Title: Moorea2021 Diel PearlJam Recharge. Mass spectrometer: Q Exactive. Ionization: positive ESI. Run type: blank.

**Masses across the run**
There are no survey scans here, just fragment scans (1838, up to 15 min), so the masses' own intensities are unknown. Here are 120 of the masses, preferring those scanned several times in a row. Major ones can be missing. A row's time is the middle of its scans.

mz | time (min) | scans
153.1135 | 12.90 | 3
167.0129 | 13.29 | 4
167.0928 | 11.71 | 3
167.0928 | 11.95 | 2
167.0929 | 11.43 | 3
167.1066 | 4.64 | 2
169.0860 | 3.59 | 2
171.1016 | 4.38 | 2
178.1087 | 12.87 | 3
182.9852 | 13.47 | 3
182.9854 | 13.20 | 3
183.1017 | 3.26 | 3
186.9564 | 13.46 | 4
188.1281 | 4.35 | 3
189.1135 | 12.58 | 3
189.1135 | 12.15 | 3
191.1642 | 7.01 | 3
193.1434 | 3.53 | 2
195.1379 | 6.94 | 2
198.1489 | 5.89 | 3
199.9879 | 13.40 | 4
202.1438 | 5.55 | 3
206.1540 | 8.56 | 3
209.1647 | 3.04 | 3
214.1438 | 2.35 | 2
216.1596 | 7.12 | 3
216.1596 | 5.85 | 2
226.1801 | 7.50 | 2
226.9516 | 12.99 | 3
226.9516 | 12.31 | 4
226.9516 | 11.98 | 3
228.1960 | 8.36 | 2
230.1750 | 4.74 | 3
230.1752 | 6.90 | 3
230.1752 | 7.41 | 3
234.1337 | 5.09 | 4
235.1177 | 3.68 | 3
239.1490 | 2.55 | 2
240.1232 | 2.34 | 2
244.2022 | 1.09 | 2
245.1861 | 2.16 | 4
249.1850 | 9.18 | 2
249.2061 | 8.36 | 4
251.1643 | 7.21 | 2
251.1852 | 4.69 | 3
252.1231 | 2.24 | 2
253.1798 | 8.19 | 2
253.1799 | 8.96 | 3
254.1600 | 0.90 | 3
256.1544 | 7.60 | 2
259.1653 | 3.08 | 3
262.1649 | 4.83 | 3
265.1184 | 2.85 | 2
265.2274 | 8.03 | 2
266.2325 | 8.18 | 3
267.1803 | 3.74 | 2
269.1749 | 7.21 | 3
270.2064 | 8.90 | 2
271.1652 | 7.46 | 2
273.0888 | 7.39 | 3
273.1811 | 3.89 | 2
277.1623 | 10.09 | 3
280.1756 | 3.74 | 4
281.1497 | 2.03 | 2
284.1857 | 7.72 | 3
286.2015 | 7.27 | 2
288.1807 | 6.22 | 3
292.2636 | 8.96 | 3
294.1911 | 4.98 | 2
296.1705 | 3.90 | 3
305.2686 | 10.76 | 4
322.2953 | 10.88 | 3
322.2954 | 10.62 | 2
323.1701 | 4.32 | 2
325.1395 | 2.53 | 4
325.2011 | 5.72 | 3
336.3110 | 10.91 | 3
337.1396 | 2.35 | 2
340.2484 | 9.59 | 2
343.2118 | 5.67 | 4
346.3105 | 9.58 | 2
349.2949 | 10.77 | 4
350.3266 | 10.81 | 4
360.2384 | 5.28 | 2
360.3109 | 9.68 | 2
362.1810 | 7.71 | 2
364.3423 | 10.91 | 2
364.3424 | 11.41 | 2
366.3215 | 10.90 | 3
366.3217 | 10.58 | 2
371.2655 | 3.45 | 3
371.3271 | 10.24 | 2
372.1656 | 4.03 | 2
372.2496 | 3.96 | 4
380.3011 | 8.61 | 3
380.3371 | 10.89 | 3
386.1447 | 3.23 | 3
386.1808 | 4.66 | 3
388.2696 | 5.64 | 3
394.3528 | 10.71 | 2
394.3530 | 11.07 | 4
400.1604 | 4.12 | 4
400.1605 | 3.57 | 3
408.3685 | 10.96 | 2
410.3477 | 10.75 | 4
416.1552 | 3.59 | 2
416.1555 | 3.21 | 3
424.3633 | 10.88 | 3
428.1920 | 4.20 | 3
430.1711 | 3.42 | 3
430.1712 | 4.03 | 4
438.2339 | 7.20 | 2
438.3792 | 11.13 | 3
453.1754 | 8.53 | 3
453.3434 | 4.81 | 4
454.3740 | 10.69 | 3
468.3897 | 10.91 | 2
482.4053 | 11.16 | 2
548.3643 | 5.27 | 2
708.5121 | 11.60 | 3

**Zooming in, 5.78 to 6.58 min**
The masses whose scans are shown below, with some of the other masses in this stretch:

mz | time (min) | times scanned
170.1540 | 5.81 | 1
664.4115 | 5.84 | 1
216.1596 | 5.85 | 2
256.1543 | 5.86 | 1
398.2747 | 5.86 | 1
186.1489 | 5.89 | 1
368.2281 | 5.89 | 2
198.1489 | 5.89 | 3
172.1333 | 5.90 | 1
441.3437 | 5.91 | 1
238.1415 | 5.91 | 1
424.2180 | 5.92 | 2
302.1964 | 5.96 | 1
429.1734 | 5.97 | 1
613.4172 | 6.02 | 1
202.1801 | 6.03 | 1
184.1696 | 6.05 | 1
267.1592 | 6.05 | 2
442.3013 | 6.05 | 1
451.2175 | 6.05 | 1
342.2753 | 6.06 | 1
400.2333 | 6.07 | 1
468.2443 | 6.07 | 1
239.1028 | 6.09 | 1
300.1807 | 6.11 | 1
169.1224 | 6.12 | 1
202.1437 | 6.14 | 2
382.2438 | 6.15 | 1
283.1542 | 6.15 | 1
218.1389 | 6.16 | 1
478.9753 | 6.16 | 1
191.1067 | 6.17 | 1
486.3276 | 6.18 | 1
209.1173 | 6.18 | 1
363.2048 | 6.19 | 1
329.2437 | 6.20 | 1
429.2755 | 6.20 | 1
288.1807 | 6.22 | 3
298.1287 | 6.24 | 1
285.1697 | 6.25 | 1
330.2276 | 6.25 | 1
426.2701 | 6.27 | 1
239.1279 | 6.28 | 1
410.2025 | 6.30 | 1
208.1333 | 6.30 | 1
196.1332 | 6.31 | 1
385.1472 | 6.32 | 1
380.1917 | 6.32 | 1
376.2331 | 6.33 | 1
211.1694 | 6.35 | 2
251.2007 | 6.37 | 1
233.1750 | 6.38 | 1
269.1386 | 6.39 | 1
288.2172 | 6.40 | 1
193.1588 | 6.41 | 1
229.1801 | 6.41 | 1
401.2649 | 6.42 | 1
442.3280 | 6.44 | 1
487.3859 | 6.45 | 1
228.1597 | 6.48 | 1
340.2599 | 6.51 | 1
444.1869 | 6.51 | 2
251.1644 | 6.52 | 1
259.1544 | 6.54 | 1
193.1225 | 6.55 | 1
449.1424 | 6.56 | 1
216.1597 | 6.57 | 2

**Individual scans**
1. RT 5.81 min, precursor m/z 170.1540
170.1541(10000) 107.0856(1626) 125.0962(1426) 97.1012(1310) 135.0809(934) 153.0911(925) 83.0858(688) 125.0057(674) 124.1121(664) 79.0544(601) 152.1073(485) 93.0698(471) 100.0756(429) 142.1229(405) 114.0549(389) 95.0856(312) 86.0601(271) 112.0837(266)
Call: The ion is C10H20NO+. May be an in-source fragment. Estimated probability 1.00.
Peak assignments:
79.0544: C6H7+
83.0858: C6H11+ (loss of C4H9NO)
86.0601: C4H8NO+ (loss of C6H12)
93.0698: C7H9+
95.0856: C7H11+ (loss of C3H9NO)
97.1012: C7H13+ (loss of C3H7NO)
100.0756: C5H10NO+ (loss of C5H10)
107.0856: C8H11+
124.1121: C8H14N+ (loss of C2H6O)
125.0962: C8H13O+ (loss of C2H7N)
142.1229: C8H16NO+ (loss of C2H4)
170.1541: C10H20NO+ (precursor)

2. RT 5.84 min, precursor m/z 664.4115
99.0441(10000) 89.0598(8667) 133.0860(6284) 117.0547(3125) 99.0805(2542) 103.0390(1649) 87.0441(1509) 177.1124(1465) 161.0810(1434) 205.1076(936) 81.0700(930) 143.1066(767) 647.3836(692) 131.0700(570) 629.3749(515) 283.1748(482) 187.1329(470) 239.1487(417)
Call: C29H62NO15+; most likely C29H58O15 as [M+NH4]+. No structure assigned. Estimated probability 0.96.
Peak assignments:
81.0700: C6H9+
87.0441: C4H7O2+
89.0598: C4H9O2+
99.0441: C5H7O2+
99.0805: C6H11O+
103.0390: C4H7O3+
117.0547: C5H9O3+
131.0700: C6H11O3+
133.0860: C6H13O3+
143.1066: C8H15O2+
161.0810: C7H13O4+
177.1124: C8H17O4+
187.1329: C10H19O3+
205.1076: C9H17O5+
239.1487: C10H23O6+
283.1748: C12H27O7+
629.3749: C29H57O14+ (loss of H2O + NH3)
647.3836: C29H59O15+ (loss of NH3)

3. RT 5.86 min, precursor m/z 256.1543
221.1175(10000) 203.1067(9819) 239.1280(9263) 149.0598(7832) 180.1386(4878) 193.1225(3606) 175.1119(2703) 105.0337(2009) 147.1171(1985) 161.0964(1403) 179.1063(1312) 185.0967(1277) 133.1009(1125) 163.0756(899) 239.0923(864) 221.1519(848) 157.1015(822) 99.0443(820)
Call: The ion is C13H22NO4+. Estimated probability 0.99.
Peak assignments:
99.0443: C5H7O2+
105.0337: C7H5O+
133.1009: C10H13+
147.1171: C11H15+
157.1015: C12H13+
161.0964: C11H13O+
163.0756: C10H11O2+
175.1119: C12H15O+
179.1063: C11H15O2+ (loss of C2H7NO2)
180.1386: C11H18NO+ (loss of C2H4O3)
185.0967: C13H13O+
193.1225: C12H17O2+ (loss of CH5NO2)
203.1067: C13H15O2+ (loss of 2 H2O + NH3)
221.1175: C13H17O3+ (loss of H2O + NH3)
239.1280: C13H19O4+ (loss of NH3)

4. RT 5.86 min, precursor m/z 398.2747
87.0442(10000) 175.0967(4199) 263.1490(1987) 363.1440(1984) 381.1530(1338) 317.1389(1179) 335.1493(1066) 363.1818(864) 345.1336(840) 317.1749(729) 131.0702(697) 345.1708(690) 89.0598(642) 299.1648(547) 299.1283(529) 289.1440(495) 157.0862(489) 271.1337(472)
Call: C18H40NO8+; most likely C18H36O8 as [M+NH4]+. No structure assigned. Estimated probability 0.97.
Peak assignments:
87.0442: C4H7O2+
89.0598: C4H9O2+
131.0702: C6H11O3+
157.0862: C8H13O3+
175.0967: C8H15O4+

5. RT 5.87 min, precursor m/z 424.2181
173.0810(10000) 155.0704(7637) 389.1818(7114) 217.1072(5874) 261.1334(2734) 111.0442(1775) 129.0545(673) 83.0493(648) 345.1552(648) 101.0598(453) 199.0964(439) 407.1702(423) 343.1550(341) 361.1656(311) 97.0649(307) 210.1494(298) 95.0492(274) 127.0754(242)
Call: C18H34NO10+; most likely C18H30O10 as [M+NH4]+. No structure assigned. Estimated probability 0.99. Likely class: Carboxylic acids and derivatives.
Possible structures for C18H30O10 [M+NH4]+ (probability):
O=C(O)CCCCC(=O)OCCOCCOCCOC(=O)CCCCC(=O)O, p=0.30
O=C(CCCCC(=O)OCCOC(=O)CCCCC(=O)OCCO)OCCO, p=0.05
O=C(O)CCCCC(=O)OCCOCCOC(=O)CCCCC(=O)OCCO (in silico), p=0.03
not listed, p=0.62
Peak assignments:
83.0493: C5H7O+
101.0598: C5H9O2+
111.0442: C6H7O2+
129.0545: C6H9O3+
155.0704: C8H11O3+
173.0810: C8H13O4+
199.0964: C10H15O4+
217.1072: C10H17O5+
261.1334: C12H21O6+
345.1552: C16H25O8+
389.1818: C18H29O9+ (loss of H2O + NH3)

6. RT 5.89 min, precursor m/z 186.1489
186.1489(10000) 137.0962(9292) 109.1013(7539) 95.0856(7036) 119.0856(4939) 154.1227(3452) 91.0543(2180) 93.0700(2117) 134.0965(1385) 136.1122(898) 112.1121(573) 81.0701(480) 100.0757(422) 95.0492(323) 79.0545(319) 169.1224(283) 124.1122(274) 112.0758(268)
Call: The ion is C10H20NO2+. Estimated probability 1.00.
Peak assignments:
81.0701: C6H9+
91.0543: C7H7+
93.0700: C7H9+
95.0856: C7H11+ (loss of C3H9NO2)
100.0757: C5H10NO+ (loss of C5H10O)
109.1013: C8H13+ (loss of C2H7NO2)
112.1121: C7H14N+ (loss of C3H6O2)
119.0856: C9H11+
134.0965: C9H12N+
136.1122: C9H14N+
137.0962: C9H13O+
154.1227: C9H16NO+ (loss of CH4O)
186.1489: C10H20NO2+ (precursor)

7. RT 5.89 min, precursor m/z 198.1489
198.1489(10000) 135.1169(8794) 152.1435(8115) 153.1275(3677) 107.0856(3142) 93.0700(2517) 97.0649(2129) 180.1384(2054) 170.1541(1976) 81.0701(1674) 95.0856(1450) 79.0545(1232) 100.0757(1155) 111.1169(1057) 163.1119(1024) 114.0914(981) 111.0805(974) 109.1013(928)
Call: The ion is C11H20NO2+. Estimated probability 1.00.
Peak assignments:
79.0545: C6H7+
81.0701: C6H9+
93.0700: C7H9+
95.0856: C7H11+
97.0649: C6H9O+
100.0757: C5H10NO+ (loss of C6H10O)
107.0856: C8H11+ (loss of C3H9NO2)
109.1013: C8H13+ (loss of C3H7NO2)
111.0805: C7H11O+ (loss of C4H9NO)
111.1169: C8H15+ (loss of C3H5NO2)
114.0914: C6H12NO+ (loss of C5H8O)
135.1169: C10H15+ (loss of CH5NO2)
152.1435: C10H18N+ (loss of CH2O2)
153.1275: C10H17O+ (loss of CH3NO)
163.1119: C11H15O+ (loss of H2O + NH3)
170.1541: C10H20NO+ (loss of CO)
180.1384: C11H18NO+ (loss of H2O)
198.1489: C11H20NO2+ (precursor)

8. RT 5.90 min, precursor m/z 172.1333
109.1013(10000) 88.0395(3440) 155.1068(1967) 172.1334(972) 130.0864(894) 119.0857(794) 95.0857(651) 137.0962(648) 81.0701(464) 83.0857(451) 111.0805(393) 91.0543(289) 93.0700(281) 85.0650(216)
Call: The ion is C9H18NO2+. Estimated probability 1.00.
Peak assignments:
81.0701: C6H9+ (loss of C3H9NO2)
83.0857: C6H11+ (loss of C3H7NO2)
95.0857: C7H11+ (loss of C2H7NO2)
109.1013: C8H13+ (loss of CH5NO2)
119.0857: C9H11+ (loss of 2 H2O + NH3)
137.0962: C9H13O+ (loss of H2O + NH3)
155.1068: C9H15O2+ (loss of NH3)
172.1334: C9H18NO2+ (precursor)

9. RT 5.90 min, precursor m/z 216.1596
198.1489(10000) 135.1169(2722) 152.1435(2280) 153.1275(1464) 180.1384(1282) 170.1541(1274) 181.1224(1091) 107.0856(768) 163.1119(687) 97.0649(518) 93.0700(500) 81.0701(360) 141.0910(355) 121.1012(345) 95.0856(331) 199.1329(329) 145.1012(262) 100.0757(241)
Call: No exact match. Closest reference: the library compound, CCCC(C)CC(CN)CC(=O)O ([M+H]+ 188.1645), shifted by +27.9949 (+CO). Ion C11H22NO3+, neutral C11H21NO3. The scaffold is a hypothesis.
Peak assignments:
81.0701: C6H9+
93.0700: C7H9+
95.0856: C7H11+
97.0649: C6H9O+
100.0757: C5H10NO+
107.0856: C8H11+
135.1169: C10H15+
152.1435: C10H18N+ (loss of CH2O2 + H2O)
153.1275: C10H17O+ (loss of CH5NO2)
163.1119: C11H15O+ (loss of 2 H2O + NH3)
170.1541: C10H20NO+ (loss of CH2O2)
180.1384: C11H18NO+ (loss of 2 H2O)
181.1224: C11H17O2+ (loss of H2O + NH3)
198.1489: C11H20NO2+ (loss of H2O)
199.1329: C11H19O3+ (loss of NH3)

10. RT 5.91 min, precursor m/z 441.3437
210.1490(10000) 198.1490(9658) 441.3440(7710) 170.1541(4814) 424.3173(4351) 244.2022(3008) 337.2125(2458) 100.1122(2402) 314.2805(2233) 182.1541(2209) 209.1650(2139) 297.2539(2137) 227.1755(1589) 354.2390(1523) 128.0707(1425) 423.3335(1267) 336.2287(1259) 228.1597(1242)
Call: C23H45N4O4+; most likely C23H44N4O4 as [M+H]+. No structure assigned. Estimated probability 0.98.
Peak assignments:
100.1122: C6H14N+
128.0707: C6H10NO2+
170.1541: C10H20NO+
182.1541: C11H20NO+
198.1490: C11H20NO2+
209.1650: C12H21N2O+
210.1490: C12H20NO2+
227.1755: C12H23N2O2+
228.1597: C12H22NO3+
244.2022: C12H26N3O2+
297.2539: C17H33N2O2+
314.2805: C17H36N3O2+
354.2390: C18H32N3O4+ (loss of C5H13N)
423.3335: C23H43N4O3+ (loss of H2O)
424.3173: C23H42N3O4+ (loss of NH3)
441.3440: C23H45N4O4+ (precursor)

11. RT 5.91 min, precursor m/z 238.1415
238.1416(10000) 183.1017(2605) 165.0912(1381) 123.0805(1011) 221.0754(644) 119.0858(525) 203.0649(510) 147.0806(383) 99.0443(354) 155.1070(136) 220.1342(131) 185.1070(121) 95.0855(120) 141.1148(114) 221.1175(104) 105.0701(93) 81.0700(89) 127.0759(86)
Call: Comes out with scan 9, and the two masses fit one molecule, C11H21NO3, as [M+H]+ there and [M+Na]+ here. That would make the ion C11H21NNaO3+.
Peak assignments:
95.0855: C7H11+
99.0443: C5H7O2+
119.0858: C9H11+
123.0805: C8H11O+
147.0806: C10H11O+
155.1070: C9H15O2+ (loss of C2H6NNaO)
165.0912: C10H13O2+
183.1017: C10H15O3+
238.1416: C11H21NNaO3+ (precursor)

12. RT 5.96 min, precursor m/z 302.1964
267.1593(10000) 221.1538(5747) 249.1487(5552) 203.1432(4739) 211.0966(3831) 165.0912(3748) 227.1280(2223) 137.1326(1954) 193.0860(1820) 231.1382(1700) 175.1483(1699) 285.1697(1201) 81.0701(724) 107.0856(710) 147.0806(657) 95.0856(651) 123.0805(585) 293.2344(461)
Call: C15H28NO5+; most likely C15H24O5 as [M+NH4]+. No structure assigned. Estimated probability 0.96.
Peak assignments:
81.0701: C6H9+
95.0856: C7H11+
107.0856: C8H11+
123.0805: C8H11O+
137.1326: C10H17+
147.0806: C10H11O+
165.0912: C10H13O2+
175.1483: C13H19+
203.1432: C14H19O+
221.1538: C14H21O2+
227.1280: C12H19O4+ (loss of C3H9NO)
231.1382: C15H19O2+
249.1487: C15H21O3+ (loss of 2 H2O + NH3)
267.1593: C15H23O4+ (loss of H2O + NH3)
285.1697: C15H25O5+ (loss of NH3)

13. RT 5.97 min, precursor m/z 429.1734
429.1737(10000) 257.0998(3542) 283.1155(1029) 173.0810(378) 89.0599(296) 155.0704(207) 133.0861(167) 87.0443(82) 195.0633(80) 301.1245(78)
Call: Appears at about the same time as scan 5, and the two masses fit one molecule, C18H30O10, as [M+NH4]+ there and [M+Na]+ here. [M+Na]+ of C18H30O10; a weak lead is O=C(O)CCCCC(=O)OCCOCCOCCOC(=O)CCCCC(=O)O or something close to it. Estimated probability 0.51.
Possible structures for C18H30O10 [M+Na]+ (probability):
O=C(O)CCCCC(=O)OCCOCCOCCOC(=O)CCCCC(=O)O, p=0.38
not listed, p=0.62
Peak assignments:
89.0599: C4H9O2+
133.0861: C6H13O3+
155.0704: C8H11O3+
173.0810: C8H13O4+
257.0998: C10H18NaO6+
283.1155: C12H20NaO6+
429.1737: C18H30NaO10+ (precursor)

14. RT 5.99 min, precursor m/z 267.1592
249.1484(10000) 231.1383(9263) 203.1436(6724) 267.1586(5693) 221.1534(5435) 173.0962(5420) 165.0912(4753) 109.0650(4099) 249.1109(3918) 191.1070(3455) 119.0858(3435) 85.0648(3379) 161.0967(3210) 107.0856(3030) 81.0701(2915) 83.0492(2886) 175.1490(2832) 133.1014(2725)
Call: The ion is C15H23O4+. Estimated probability 1.00.
Peak assignments:
81.0701: C6H9+
83.0492: C5H7O+
85.0648: C5H9O+
107.0856: C8H11+
109.0650: C7H9O+
119.0858: C9H11+
133.1014: C10H13+
161.0967: C11H13O+
165.0912: C10H13O2+
173.0962: C12H13O+
175.1490: C13H19+ (loss of C2H4O4)
191.1070: C12H15O2+ (loss of C3H8O2)
203.1436: C14H19O+ (loss of CH2O2 + H2O)
221.1534: C14H21O2+ (loss of CH2O2)
231.1383: C15H19O2+ (loss of 2 H2O)
249.1484: C15H21O3+ (loss of H2O)
267.1586: C15H23O4+ (precursor)

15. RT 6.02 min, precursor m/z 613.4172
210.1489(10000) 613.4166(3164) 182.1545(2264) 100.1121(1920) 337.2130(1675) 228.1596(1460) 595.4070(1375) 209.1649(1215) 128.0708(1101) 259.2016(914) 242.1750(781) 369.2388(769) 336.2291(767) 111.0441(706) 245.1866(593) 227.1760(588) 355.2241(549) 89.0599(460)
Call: C31H57N4O8+; most likely C31H56N4O8 as [M+H]+. No structure assigned. Estimated probability 0.91.
Peak assignments:
100.1121: C6H14N+
111.0441: C6H7O2+
128.0708: C6H10NO2+
182.1545: C11H20NO+
209.1649: C12H21N2O+
210.1489: C12H20NO2+
227.1760: C12H23N2O2+
228.1596: C12H22NO3+
242.1750: C13H24NO3+
245.1866: C12H25N2O3+
259.2016: C13H27N2O3+
336.2291: C18H30N3O3+
337.2130: C18H29N2O4+
369.2388: C19H33N2O5+
595.4070: C31H55N4O7+ (loss of H2O)
613.4166: C31H57N4O8+ (precursor)

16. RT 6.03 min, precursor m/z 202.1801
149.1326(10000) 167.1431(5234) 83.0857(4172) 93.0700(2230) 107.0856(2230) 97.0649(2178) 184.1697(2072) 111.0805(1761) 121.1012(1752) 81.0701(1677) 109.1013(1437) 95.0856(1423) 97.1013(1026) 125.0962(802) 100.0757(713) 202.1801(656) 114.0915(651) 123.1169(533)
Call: The ion is C11H24NO2+. Estimated probability 1.00.
Peak assignments:
81.0701: C6H9+
83.0857: C6H11+
93.0700: C7H9+
95.0856: C7H11+
97.0649: C6H9O+
97.1013: C7H13+
100.0757: C5H10NO+
107.0856: C8H11+
109.1013: C8H13+
111.0805: C7H11O+
114.0915: C6H12NO+ (loss of C5H12O)
121.1012: C9H13+
123.1169: C9H15+
125.0962: C8H13O+
149.1326: C11H17+ (loss of 2 H2O + NH3)
167.1431: C11H19O+ (loss of H2O + NH3)
184.1697: C11H22NO+ (loss of H2O)
202.1801: C11H24NO2+ (precursor)

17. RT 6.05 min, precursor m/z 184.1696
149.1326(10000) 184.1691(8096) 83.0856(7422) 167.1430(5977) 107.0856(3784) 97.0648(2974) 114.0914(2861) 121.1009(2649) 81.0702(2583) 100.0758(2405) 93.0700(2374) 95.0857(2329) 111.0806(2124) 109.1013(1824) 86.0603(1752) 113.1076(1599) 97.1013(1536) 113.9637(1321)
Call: The ion is C11H22NO+. Estimated probability 1.00.
Peak assignments:
81.0702: C6H9+
83.0856: C6H11+
86.0603: C4H8NO+ (loss of C7H14)
93.0700: C7H9+
95.0857: C7H11+ (loss of C4H11NO)
97.0648: C6H9O+ (loss of C5H13N)
97.1013: C7H13+ (loss of C4H9NO)
100.0758: C5H10NO+ (loss of C6H12)
107.0856: C8H11+
109.1013: C8H13+ (loss of C3H9NO)
111.0806: C7H11O+ (loss of C4H11N)
114.0914: C6H12NO+ (loss of C5H10)
121.1009: C9H13+
149.1326: C11H17+ (loss of H2O + NH3)
167.1430: C11H19O+ (loss of NH3)
184.1691: C11H22NO+ (precursor)

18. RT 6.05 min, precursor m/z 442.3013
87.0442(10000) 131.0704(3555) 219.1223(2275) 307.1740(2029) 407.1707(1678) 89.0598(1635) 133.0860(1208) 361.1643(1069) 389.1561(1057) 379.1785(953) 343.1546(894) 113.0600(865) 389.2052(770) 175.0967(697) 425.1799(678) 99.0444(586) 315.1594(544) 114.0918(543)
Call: C20H44NO9+; most likely C20H40O9 as [M+NH4]+. No structure assigned. Estimated probability 0.92.
Peak assignments:
87.0442: C4H7O2+
89.0598: C4H9O2+
99.0444: C5H7O2+
113.0600: C6H9O2+
131.0704: C6H11O3+
133.0860: C6H13O3+
175.0967: C8H15O4+
219.1223: C10H19O5+

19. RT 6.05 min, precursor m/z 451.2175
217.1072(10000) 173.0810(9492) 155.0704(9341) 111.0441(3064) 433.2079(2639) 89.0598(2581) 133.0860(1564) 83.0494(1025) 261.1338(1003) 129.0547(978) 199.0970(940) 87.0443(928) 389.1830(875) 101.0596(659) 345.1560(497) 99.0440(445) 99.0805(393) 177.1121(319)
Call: C20H35O11+; most likely C20H34O11 as [M+H]+. No structure assigned. Estimated probability 0.97.
Possible structures for C20H34O11 [M+H]+ (probability):
O=C(O)CCCCC(=O)OCCOCCOC(=O)CCCCC(=O)OCCOCCO (in silico), p=0.08
O=C(CCCCC(=O)OCCOCCOC(=O)CCCCC(=O)OCCO)OCCO (in silico), p=0.06
not listed, p=0.86
Peak assignments:
83.0494: C5H7O+
87.0443: C4H7O2+
89.0598: C4H9O2+
99.0440: C5H7O2+
101.0596: C5H9O2+
111.0441: C6H7O2+
129.0547: C6H9O3+
133.0860: C6H13O3+
155.0704: C8H11O3+
173.0810: C8H13O4+
199.0970: C10H15O4+
217.1072: C10H17O5+
261.1338: C12H21O6+
433.2079: C20H33O10+ (loss of H2O)

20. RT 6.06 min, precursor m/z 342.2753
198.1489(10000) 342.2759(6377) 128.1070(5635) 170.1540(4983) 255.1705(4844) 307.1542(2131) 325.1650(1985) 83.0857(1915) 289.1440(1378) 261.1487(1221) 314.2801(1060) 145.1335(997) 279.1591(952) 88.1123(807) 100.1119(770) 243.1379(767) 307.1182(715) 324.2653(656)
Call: C18H36N3O3+; most likely C18H35N3O3 as [M+H]+. No structure assigned. Estimated probability 0.96. Likely class: Carboxylic acids and derivatives.
Peak assignments:
83.0857: C6H11+
88.1123: C5H14N+
100.1119: C6H14N+
128.1070: C7H14NO+
145.1335: C7H17N2O+
170.1540: C10H20NO+
198.1489: C11H20NO2+
255.1705: C13H23N2O3+ (loss of C5H13N)
314.2801: C17H36N3O2+ (loss of CO)
324.2653: C18H34N3O2+ (loss of H2O)
342.2759: C18H36N3O3+ (precursor)

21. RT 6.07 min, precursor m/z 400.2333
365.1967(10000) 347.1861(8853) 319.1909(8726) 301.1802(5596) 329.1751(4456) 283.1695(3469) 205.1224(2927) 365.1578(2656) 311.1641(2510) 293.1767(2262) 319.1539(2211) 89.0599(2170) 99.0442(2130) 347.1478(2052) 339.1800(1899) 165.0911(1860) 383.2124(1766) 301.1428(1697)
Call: C20H34NO7+; most likely C20H30O7 as [M+NH4]+. No structure assigned. Estimated probability 0.98.
Peak assignments:
89.0599: C4H9O2+
99.0442: C5H7O2+
165.0911: C10H13O2+
205.1224: C13H17O2+
283.1695: C19H23O2+
301.1428: C18H21O4+
301.1802: C19H25O3+
311.1641: C20H23O3+
319.1539: C18H23O5+
319.1909: C19H27O4+
329.1751: C20H25O4+
339.1800: C18H27O6+ (loss of C2H7NO)
347.1861: C20H27O5+ (loss of 2 H2O + NH3)
365.1967: C20H29O6+ (loss of H2O + NH3)

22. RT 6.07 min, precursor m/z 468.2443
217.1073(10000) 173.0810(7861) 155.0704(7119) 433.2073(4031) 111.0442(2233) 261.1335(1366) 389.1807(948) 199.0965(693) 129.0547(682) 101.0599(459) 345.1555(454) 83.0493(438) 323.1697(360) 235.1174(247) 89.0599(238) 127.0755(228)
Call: Elutes with scan 19, and the two masses fit one molecule, C20H34O11, as [M+H]+ there and [M+NH4]+ here. That would make the ion C20H38NO11+.
Possible structures for C20H34O11 [M+NH4]+ (probability):
O=C(O)CCCCC(=O)OCCOCCOCCOCCOC(=O)CCCCC(=O)O, p=0.07
O=C(CCCCC(=O)OCCOCCOC(=O)CCCCC(=O)OCCO)OCCO (in silico), p=0.05
not listed, p=0.88
Peak assignments:
83.0493: C5H7O+
101.0599: C5H9O2+
111.0442: C6H7O2+
129.0547: C6H9O3+
155.0704: C8H11O3+
173.0810: C8H13O4+
199.0965: C10H15O4+
217.1073: C10H17O5+
261.1335: C12H21O6+
389.1807: C18H29O9+
433.2073: C20H33O10+ (loss of H2O + NH3)

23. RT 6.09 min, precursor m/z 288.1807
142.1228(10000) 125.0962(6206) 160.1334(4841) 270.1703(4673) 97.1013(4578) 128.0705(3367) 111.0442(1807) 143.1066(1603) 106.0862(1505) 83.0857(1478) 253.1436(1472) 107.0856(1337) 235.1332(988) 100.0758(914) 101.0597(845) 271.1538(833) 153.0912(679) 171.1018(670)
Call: C14H26NO5+; most likely C14H25NO5 as [M+H]+. No structure assigned. Estimated probability 0.97.
Peak assignments:
83.0857: C6H11+
97.1013: C7H13+
100.0758: C5H10NO+
101.0597: C5H9O2+
106.0862: C4H12NO2+
107.0856: C8H11+
111.0442: C6H7O2+
125.0962: C8H13O+
128.0705: C6H10NO2+
142.1228: C8H16NO+
143.1066: C8H15O2+
153.0912: C9H13O2+
160.1334: C8H18NO2+
171.1018: C9H15O3+
235.1332: C14H19O3+ (loss of 2 H2O + NH3)
253.1436: C14H21O4+ (loss of H2O + NH3)
270.1703: C14H24NO4+ (loss of H2O)
271.1538: C14H23O5+ (loss of NH3)

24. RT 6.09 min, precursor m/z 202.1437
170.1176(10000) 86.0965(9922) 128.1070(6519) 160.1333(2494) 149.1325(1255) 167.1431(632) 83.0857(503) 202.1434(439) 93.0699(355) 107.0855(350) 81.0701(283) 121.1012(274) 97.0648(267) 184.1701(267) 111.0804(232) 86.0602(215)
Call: C10H20NO3+; most likely C10H19NO3 as [M+H]+. No structure assigned. Estimated probability 0.98.
Peak assignments:
83.0857: C6H11+
86.0965: C5H12N+
128.1070: C7H14NO+ (loss of C3H6O2)
160.1333: C8H18NO2+ (loss of C2H2O)
170.1176: C9H16NO2+ (loss of CH4O)
202.1434: C10H20NO3+ (precursor)

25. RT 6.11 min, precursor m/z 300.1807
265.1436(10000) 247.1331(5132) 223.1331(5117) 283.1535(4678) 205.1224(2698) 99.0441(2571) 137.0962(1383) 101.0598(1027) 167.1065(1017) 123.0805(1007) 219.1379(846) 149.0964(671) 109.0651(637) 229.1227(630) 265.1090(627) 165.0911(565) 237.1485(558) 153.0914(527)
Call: C15H26NO5+; most likely C15H22O5 as [M+NH4]+. No structure assigned. Estimated probability 0.98.
Possible structures for C15H22O5 [M+NH4]+ (probability):
2,5,8,11,14-Pentadecanepentone, CC(=O)CCC(=O)CCC(=O)CCC(=O)CCC(C)=O, p=0.13
not listed, p=0.87
Peak assignments:
99.0441: C5H7O2+
101.0598: C5H9O2+
109.0651: C7H9O+
123.0805: C8H11O+
137.0962: C9H13O+
149.0964: C10H13O+
153.0914: C9H13O2+
165.0911: C10H13O2+
167.1065: C10H15O2+
205.1224: C13H17O2+
219.1379: C14H19O2+
223.1331: C13H19O3+ (loss of C2H7NO2)
229.1227: C15H17O2+
237.1485: C14H21O3+ (loss of CH5NO2)
247.1331: C15H19O3+ (loss of 2 H2O + NH3)
265.1436: C15H21O4+ (loss of H2O + NH3)
283.1535: C15H23O5+ (loss of NH3)

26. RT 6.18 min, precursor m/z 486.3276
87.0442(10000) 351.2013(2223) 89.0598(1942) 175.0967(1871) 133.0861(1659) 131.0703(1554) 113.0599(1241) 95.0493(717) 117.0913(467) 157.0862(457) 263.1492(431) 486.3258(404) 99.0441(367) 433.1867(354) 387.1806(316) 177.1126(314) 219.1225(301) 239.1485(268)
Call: C22H48NO10+; most likely C22H44O10 as [M+NH4]+. No structure assigned. Estimated probability 0.97.
Peak assignments:
87.0442: C4H7O2+
89.0598: C4H9O2+
95.0493: C6H7O+
113.0599: C6H9O2+
117.0913: C6H13O2+
131.0703: C6H11O3+
133.0861: C6H13O3+
157.0862: C8H13O3+
175.0967: C8H15O4+
263.1492: C12H23O6+
486.3258: C22H48NO10+ (precursor)

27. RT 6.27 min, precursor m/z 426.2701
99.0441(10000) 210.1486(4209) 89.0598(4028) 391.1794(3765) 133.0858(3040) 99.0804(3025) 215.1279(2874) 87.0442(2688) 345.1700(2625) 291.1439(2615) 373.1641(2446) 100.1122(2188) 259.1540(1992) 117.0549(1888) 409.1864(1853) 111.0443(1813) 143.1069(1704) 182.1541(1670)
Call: The ion is C19H40NO9+. Estimated probability 0.97.
Peak assignments:
87.0442: C4H7O2+
89.0598: C4H9O2+
99.0441: C5H7O2+
99.0804: C6H11O+
111.0443: C6H7O2+
117.0549: C5H9O3+
133.0858: C6H13O3+
143.1069: C8H15O2+
182.1541: C11H20NO+
210.1486: C12H20NO2+
215.1279: C11H19O4+

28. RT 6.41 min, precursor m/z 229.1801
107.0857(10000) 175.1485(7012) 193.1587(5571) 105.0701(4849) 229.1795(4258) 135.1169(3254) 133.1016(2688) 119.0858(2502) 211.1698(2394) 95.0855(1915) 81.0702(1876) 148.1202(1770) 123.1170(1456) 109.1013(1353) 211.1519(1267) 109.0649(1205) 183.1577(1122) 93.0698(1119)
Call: The ion is C13H25O3+. May be an in-source fragment. Estimated probability 1.00.
Peak assignments:
81.0702: C6H9+
93.0698: C7H9+
95.0855: C7H11+
105.0701: C8H9+
107.0857: C8H11+
109.0649: C7H9O+
109.1013: C8H13+
119.0858: C9H11+
123.1170: C9H15+
133.1016: C10H13+
135.1169: C10H15+
175.1485: C13H19+ (loss of 3 H2O)
193.1587: C13H21O+ (loss of 2 H2O)
211.1698: C13H23O2+ (loss of H2O)
229.1795: C13H25O3+ (precursor)

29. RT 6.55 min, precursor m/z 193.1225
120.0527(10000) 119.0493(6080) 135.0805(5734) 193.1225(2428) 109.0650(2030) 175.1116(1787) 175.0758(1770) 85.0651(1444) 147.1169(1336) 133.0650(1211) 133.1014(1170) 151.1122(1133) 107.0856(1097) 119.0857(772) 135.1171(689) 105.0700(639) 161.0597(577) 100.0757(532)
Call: The ion is C12H17O2+. Estimated probability 1.00.
Peak assignments:
85.0651: C5H9O+
105.0700: C8H9+ (loss of C4H8O2)
107.0856: C8H11+ (loss of C4H6O2)
109.0650: C7H9O+ (loss of C5H8O)
119.0493: C8H7O+ (loss of C4H10O)
119.0857: C9H11+ (loss of C3H6O2)
133.0650: C9H9O+ (loss of C3H8O)
133.1014: C10H13+ (loss of C2H4O2)
135.0805: C9H11O+ (loss of C3H6O)
135.1171: C10H15+ (loss of C2H2O2)
147.1169: C11H15+ (loss of CH2O2)
151.1122: C10H15O+ (loss of C2H2O)
175.1116: C12H15O+ (loss of H2O)
193.1225: C12H17O2+ (precursor)

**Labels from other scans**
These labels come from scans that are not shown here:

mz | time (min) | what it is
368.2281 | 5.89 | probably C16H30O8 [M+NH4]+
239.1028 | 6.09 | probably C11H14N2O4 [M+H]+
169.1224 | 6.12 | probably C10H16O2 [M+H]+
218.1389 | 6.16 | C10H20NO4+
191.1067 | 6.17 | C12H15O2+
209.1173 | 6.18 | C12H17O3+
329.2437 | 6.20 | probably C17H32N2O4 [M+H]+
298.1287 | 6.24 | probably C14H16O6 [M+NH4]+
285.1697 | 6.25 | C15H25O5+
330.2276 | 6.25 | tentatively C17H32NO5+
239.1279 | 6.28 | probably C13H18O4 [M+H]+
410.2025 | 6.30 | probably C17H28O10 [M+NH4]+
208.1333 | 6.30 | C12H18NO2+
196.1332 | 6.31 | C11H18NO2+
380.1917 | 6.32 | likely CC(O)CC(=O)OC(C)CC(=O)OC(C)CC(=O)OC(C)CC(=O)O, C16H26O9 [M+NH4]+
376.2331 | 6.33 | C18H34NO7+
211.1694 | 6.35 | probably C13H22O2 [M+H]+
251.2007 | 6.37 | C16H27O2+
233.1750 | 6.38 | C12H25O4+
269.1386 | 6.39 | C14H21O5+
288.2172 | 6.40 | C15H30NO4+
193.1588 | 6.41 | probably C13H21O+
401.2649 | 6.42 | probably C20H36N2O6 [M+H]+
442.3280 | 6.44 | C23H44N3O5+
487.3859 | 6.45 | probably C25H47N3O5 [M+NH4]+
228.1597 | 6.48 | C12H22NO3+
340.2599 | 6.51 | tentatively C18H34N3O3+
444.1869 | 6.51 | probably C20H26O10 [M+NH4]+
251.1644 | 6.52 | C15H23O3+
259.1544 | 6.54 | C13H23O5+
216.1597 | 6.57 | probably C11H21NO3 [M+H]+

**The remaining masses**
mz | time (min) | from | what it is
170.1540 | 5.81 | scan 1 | C10H20NO+
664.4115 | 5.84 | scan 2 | probably C29H58O15 [M+NH4]+
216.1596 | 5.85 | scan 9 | probably C11H21NO3 [M+H]+
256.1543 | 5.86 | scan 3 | C13H22NO4+
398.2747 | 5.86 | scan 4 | probably C18H36O8 [M+NH4]+
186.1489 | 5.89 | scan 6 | C10H20NO2+
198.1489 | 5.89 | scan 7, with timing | probably [M+H-H2O]+ of the molecule that gives 216.1596 (C11H21NO3)
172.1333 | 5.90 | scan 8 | C9H18NO2+
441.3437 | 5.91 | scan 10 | probably C23H44N4O4 [M+H]+
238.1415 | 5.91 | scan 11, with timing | probably [M+Na]+ of the molecule that gives 216.1596 (C11H21NO3)
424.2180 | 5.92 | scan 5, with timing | probably [M+NH4]+ of the molecule that gives 429.1734 (tentatively O=C(O)CCCCC(=O)OCCOCCOCCOC(=O)CCCCC(=O)O or an isomer), usually a lab contaminant
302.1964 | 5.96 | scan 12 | probably C15H24O5 [M+NH4]+
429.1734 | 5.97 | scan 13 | tentatively O=C(O)CCCCC(=O)OCCOCCOCCOC(=O)CCCCC(=O)O or an isomer, C18H30O10 [M+Na]+, usually a lab contaminant
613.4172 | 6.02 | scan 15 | probably C31H56N4O8 [M+H]+
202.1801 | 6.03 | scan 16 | C11H24NO2+
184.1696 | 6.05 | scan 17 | C11H22NO+
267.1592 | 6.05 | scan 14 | C15H23O4+
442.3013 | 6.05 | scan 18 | probably C20H40O9 [M+NH4]+
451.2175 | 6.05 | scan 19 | probably C20H34O11 [M+H]+
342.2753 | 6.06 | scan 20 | probably C18H35N3O3 [M+H]+
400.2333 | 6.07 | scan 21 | probably C20H30O7 [M+NH4]+
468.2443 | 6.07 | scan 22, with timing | probably [M+NH4]+ of the molecule that gives 451.2175 (C20H34O11)
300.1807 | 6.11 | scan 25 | probably C15H22O5 [M+NH4]+
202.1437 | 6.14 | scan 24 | probably C10H19NO3 [M+H]+
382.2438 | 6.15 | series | probably a PEG-type polymer or detergent, in a series with steps of C2H4O
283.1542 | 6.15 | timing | probably [M+H]+ of the molecule that gives 300.1807 (C15H22O5)
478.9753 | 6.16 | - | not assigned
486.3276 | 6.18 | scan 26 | probably C22H44O10 [M+NH4]+
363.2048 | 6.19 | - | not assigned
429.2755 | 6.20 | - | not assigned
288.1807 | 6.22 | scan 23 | probably C14H25NO5 [M+H]+
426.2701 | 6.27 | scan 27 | C19H40NO9+, in a PEG-type series, so probably a contaminant
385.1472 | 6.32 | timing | probably [M+Na]+ of the molecule that gives 380.1917 (C16H26O9)
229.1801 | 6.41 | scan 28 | C13H25O3+
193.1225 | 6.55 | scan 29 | C12H17O2+
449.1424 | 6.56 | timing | probably [M+Na]+ of the molecule that gives 444.1869 (C20H26O10)

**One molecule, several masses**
- At 5.85 min, 3 masses probably come from one molecule, C11H21NO3: 216.1596 [M+H]+, 238.1415 [M+Na]+ and 198.1489 [M+H-H2O]+.
- At 5.97 min, 2 masses probably come from one molecule, tentatively O=C(O)CCCCC(=O)OCCOCCOCCOC(=O)CCCCC(=O)O or an isomer (C18H30O10), usually a lab contaminant: 429.1734 [M+Na]+ and 424.2180 [M+NH4]+.
- At 6.05 min, 2 masses probably come from one molecule, C20H34O11: 451.2175 [M+H]+ and 468.2443 [M+NH4]+.
- At 6.11 min, 2 masses probably come from one molecule, C15H22O5: 300.1807 [M+NH4]+ and 283.1542 [M+H]+.
- At 6.32 min, 2 masses probably come from one molecule, likely CC(O)CC(=O)OC(C)CC(=O)OC(C)CC(=O)OC(C)CC(=O)O (C16H26O9): 380.1917 [M+NH4]+ and 385.1472 [M+Na]+.
- At 6.51 min, 2 masses probably come from one molecule, C20H26O10: 444.1869 [M+NH4]+ and 449.1424 [M+Na]+.